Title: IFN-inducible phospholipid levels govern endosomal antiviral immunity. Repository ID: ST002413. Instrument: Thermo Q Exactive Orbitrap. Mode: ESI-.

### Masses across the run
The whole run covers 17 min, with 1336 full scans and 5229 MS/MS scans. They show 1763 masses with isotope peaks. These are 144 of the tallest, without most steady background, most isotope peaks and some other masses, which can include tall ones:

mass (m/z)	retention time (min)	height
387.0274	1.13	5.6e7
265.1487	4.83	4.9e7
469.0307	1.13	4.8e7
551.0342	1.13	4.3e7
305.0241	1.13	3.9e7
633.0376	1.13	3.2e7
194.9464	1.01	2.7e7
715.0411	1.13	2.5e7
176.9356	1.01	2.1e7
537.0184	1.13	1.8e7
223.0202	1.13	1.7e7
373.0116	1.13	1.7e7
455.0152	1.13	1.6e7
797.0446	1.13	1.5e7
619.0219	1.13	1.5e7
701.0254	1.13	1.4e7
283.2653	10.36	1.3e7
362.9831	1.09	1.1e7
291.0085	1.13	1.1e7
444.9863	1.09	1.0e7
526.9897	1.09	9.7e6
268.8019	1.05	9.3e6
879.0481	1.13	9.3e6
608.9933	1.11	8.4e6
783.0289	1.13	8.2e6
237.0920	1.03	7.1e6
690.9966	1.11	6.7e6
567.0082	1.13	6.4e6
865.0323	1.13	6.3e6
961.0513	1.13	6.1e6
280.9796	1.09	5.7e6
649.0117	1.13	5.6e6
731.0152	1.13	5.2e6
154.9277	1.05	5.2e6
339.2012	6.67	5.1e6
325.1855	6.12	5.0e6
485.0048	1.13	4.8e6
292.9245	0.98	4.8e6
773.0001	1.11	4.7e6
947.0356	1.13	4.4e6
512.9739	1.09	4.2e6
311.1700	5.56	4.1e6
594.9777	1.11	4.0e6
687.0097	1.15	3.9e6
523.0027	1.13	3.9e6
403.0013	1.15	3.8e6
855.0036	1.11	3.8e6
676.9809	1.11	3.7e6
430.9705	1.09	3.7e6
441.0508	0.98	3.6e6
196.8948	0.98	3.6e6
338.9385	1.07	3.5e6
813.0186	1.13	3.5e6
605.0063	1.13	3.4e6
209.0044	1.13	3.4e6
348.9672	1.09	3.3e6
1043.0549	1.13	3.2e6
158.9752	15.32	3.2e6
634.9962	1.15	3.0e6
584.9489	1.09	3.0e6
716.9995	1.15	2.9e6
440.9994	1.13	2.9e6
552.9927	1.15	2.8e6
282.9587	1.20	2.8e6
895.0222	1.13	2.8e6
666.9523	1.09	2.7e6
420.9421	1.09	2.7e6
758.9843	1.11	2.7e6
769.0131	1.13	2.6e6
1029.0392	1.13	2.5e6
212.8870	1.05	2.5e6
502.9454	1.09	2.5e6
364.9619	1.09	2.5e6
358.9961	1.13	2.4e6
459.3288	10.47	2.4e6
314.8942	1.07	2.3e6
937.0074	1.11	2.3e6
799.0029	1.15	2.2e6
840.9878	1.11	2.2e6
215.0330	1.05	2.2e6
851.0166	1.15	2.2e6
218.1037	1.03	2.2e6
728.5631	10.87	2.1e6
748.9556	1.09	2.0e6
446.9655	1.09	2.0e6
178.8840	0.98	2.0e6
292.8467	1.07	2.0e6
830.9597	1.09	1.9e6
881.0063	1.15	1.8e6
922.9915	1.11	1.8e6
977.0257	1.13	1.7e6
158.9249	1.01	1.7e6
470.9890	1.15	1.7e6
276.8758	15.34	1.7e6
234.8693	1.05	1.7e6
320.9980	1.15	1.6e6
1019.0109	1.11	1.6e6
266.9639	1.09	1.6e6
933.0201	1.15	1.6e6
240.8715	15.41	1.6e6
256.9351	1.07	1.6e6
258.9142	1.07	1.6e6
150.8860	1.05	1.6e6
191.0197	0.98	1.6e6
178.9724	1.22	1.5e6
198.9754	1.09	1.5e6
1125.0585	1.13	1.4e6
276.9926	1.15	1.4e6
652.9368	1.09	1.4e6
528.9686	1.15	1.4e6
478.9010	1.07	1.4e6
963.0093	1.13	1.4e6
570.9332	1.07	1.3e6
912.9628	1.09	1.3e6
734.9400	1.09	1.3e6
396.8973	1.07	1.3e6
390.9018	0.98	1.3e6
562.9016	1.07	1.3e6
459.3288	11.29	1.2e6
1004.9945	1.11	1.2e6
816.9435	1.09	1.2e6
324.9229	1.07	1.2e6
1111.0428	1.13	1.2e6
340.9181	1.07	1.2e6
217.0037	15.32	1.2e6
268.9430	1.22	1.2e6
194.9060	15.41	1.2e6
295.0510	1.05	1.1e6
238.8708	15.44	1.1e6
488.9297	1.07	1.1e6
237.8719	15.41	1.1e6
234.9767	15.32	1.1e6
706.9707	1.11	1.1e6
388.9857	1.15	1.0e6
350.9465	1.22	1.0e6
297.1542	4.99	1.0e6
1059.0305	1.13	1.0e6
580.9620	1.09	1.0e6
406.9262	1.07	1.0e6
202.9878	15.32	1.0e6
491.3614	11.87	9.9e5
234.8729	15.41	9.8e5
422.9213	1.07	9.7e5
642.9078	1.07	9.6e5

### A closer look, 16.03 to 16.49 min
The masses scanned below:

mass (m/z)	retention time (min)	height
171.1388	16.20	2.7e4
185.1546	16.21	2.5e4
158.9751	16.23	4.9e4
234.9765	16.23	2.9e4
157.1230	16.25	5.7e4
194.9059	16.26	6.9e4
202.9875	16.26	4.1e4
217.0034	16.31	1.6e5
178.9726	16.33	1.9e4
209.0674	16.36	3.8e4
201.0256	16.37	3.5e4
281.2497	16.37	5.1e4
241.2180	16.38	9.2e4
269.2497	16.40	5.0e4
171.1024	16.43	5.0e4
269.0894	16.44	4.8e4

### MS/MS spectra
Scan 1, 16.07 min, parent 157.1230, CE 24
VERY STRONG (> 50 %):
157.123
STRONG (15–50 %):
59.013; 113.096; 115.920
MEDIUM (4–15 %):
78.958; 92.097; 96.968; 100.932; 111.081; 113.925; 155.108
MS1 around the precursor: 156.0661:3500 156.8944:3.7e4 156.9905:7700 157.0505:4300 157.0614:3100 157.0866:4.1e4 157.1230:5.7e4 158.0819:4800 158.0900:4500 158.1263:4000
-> Not annotated. The spectrum may be mixed.

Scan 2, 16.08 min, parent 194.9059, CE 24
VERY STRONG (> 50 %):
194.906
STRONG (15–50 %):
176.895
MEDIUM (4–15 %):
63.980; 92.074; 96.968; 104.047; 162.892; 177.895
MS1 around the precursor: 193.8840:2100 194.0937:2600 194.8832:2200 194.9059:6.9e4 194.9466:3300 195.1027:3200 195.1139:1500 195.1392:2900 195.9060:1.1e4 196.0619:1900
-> Likely inorganic or metal-containing ion. (p = 0.80)

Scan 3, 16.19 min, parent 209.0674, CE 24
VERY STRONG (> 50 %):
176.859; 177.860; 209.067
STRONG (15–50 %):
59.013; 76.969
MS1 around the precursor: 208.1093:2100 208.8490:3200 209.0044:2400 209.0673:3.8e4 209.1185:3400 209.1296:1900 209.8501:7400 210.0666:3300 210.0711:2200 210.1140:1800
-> Likely inorganic or metal-containing ion. (p = 0.80)

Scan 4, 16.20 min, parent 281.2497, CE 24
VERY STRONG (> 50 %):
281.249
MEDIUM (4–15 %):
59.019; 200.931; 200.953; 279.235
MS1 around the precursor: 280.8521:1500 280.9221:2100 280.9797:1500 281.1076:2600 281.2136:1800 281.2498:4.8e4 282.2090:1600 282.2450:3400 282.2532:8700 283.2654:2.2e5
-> Best ion formula, uncertain: C18H33O2-.

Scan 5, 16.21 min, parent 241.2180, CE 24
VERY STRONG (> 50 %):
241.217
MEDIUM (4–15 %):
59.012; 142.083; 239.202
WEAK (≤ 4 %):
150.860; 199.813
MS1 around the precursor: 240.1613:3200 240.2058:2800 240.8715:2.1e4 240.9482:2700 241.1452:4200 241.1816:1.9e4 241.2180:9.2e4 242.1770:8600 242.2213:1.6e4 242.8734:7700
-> Best ion formula, uncertain: C15H29O2-.

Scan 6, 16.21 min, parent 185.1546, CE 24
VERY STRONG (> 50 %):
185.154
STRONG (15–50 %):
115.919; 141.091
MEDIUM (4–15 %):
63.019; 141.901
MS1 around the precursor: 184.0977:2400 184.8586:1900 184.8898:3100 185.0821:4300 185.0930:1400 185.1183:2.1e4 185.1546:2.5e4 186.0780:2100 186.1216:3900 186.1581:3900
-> Best ion formula, uncertain: C11H21O2-. The spectrum may be mixed.

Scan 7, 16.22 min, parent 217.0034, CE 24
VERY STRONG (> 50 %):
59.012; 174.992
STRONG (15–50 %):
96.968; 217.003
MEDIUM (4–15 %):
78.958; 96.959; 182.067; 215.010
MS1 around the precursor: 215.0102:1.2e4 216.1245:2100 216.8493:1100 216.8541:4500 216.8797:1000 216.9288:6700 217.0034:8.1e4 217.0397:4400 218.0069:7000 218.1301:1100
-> Mass differences fit C2H2O to 174.992. Formula candidates: C4H11O6P2-, score 0.53; C5H5N4O4S-, score 0.45. The first would be C4H12O6P2 as [M-H]-. Under C4H11O6P2-: assigned product ions: 174.992 C2H9O5P2-, 59.012 C2H3O2-.

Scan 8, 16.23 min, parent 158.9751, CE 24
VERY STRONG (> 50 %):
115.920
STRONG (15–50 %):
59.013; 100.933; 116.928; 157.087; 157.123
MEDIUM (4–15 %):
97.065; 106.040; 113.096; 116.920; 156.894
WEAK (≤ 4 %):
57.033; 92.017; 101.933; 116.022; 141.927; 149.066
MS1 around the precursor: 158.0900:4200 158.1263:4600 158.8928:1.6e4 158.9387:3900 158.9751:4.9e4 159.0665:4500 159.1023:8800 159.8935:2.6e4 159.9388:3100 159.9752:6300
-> Likely inorganic or metal-containing ion. (p = 0.80)

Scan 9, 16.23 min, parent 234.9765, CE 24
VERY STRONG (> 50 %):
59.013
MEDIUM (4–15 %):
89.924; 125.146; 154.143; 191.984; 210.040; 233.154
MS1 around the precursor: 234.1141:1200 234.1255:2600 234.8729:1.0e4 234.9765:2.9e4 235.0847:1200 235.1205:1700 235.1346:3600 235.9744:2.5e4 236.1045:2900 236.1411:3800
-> Formula candidates: C6H4ClN2O6-, score 0.30; C4H9ClO7P-, score 0.12.

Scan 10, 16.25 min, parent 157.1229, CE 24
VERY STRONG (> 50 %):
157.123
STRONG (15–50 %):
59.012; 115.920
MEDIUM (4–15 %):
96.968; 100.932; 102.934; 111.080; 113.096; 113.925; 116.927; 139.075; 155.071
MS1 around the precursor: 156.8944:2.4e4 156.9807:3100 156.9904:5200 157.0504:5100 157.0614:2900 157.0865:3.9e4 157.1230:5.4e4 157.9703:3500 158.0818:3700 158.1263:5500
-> Best ion formula, uncertain: C9H17O2-. This scan alone may not settle the call. The spectrum may be mixed.

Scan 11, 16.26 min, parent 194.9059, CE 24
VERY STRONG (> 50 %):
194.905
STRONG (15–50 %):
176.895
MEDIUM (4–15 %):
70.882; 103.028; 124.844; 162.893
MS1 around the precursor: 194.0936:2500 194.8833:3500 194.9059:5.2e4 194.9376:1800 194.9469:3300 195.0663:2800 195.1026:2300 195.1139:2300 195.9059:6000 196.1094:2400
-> Likely inorganic or metal-containing ion. (p = 0.65)

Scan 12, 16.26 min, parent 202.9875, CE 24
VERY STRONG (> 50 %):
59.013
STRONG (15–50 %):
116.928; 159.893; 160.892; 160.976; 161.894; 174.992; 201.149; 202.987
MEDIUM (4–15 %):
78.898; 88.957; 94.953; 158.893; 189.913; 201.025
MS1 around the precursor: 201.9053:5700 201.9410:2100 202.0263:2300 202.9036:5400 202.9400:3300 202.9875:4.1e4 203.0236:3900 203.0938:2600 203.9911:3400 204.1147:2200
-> Mass differences fit CO to 174.992, C2H2O to 160.976.

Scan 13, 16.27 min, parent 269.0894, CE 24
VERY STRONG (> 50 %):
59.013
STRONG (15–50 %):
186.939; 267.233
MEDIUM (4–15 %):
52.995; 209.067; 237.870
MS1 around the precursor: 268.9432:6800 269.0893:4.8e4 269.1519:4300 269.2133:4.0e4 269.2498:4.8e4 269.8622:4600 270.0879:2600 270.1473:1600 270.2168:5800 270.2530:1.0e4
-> Formula candidates: C9H17O9-, score 0.12; C10H21O4S2-, score 0.10. The spectrum may be mixed.

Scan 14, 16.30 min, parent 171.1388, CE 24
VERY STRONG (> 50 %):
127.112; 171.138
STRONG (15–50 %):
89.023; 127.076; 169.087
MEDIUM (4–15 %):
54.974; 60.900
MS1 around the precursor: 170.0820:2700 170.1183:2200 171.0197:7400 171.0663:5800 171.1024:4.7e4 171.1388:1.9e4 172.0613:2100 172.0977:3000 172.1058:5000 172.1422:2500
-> Ion C10H19O2-, likely [M-H]- of C10H20O2; structure open. This scan alone may not settle the call. (p = 0.73) The spectrum may be mixed.
Possible structures for C10H20O2 [M-H]- (probability):
0.10 2-ethyl-4,4-dimethylhexanoic acid, CCC(CC(C)(C)CC)C(=O)O
0.03 4-methyl-2-(propan-2-yl)hexanoic acid, CCC(C)CC(C(=O)O)C(C)C
0.87 something else
Fragment ions:
171.138: C10H19O2- (precursor)
127.112: C8H15O- (C2H4O lost)
127.076: C7H11O2- (C3H8 lost)

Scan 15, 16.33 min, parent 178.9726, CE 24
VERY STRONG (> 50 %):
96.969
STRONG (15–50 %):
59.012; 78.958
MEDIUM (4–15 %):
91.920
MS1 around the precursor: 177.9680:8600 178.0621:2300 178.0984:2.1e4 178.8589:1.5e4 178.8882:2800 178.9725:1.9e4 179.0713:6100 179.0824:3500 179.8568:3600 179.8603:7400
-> Likely inorganic or metal-containing ion. (p = 0.80) The spectrum may be mixed.

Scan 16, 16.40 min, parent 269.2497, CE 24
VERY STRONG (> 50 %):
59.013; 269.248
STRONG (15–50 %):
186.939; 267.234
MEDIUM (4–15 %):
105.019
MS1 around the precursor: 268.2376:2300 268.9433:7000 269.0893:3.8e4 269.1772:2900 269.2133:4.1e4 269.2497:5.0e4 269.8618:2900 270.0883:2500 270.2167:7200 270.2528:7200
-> Ion C17H33O2-, likely [M-H]- of C17H34O2; structure open. (p = 0.96).
Possible structures for C17H34O2 [M-H]- (probability):
0.11 17-hydroxyheptadecanal, O=CCCCCCCCCCCCCCCCCO
0.06 heptadec-4-ene-1,2-diol, CCCCCCCCCCCCC=CCC(O)CO
0.83 something else
Fragment ions:
269.248: C17H33O2- (precursor)
59.013: C2H3O2-

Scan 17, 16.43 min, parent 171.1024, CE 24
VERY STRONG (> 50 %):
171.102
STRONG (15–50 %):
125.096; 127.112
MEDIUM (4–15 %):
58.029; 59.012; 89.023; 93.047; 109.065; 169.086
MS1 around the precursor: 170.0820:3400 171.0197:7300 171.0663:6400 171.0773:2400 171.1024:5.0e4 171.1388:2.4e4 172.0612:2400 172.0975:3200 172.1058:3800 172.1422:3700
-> Best ion formula, uncertain: C9H15O3-. (p = 0.77).
Fragment ions:
171.102: C9H15O3- (precursor)
127.112: C8H15O- (CO2 lost)
125.096: C8H13O- (CH2O2 lost)
109.065: C7H9O- (C2H6O2 lost)
89.023: C3H5O3- (C6H10 lost)
59.012: C2H3O2-

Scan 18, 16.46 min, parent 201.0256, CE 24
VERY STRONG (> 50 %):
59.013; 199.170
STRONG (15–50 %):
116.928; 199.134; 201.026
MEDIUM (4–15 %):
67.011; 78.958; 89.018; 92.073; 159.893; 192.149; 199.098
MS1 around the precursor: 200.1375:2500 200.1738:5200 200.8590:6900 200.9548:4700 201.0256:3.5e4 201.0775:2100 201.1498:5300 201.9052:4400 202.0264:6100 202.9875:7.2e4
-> No confident match or formula.

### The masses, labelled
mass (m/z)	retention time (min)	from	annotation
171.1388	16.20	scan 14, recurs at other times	probably C10H20O2 [M-H]- (the spectrum may be mixed) (perhaps background, or a peak's tail)
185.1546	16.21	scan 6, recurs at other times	tentatively C11H21O2- (the spectrum may be mixed) (perhaps background, or a peak's tail)
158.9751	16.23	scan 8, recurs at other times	probably an inorganic or metal-containing ion (perhaps background, or a peak's tail)
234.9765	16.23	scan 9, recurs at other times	no label (perhaps background, or a peak's tail)
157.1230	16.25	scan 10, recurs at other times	tentatively C9H17O2- (the spectrum may be mixed) (perhaps background, or a peak's tail)
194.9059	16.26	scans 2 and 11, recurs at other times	probably an inorganic or metal-containing ion (perhaps background, or a peak's tail)
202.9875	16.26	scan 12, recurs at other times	no label (perhaps background, or a peak's tail)
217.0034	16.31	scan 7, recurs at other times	no label (perhaps background, or a peak's tail)
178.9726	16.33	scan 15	probably an inorganic or metal-containing ion
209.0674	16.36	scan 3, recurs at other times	probably an inorganic or metal-containing ion (perhaps background, or a peak's tail)
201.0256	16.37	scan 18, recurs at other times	no label (perhaps background, or a peak's tail)
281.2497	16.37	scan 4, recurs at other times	tentatively C18H33O2- (perhaps background, or a peak's tail)
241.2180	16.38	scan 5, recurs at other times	tentatively C15H29O2- (perhaps background, or a peak's tail)
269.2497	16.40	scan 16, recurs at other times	probably C17H34O2 [M-H]- (perhaps background, or a peak's tail)
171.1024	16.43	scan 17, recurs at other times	tentatively C9H15O3- (perhaps background, or a peak's tail)
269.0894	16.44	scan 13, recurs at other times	no label (perhaps background, or a peak's tail)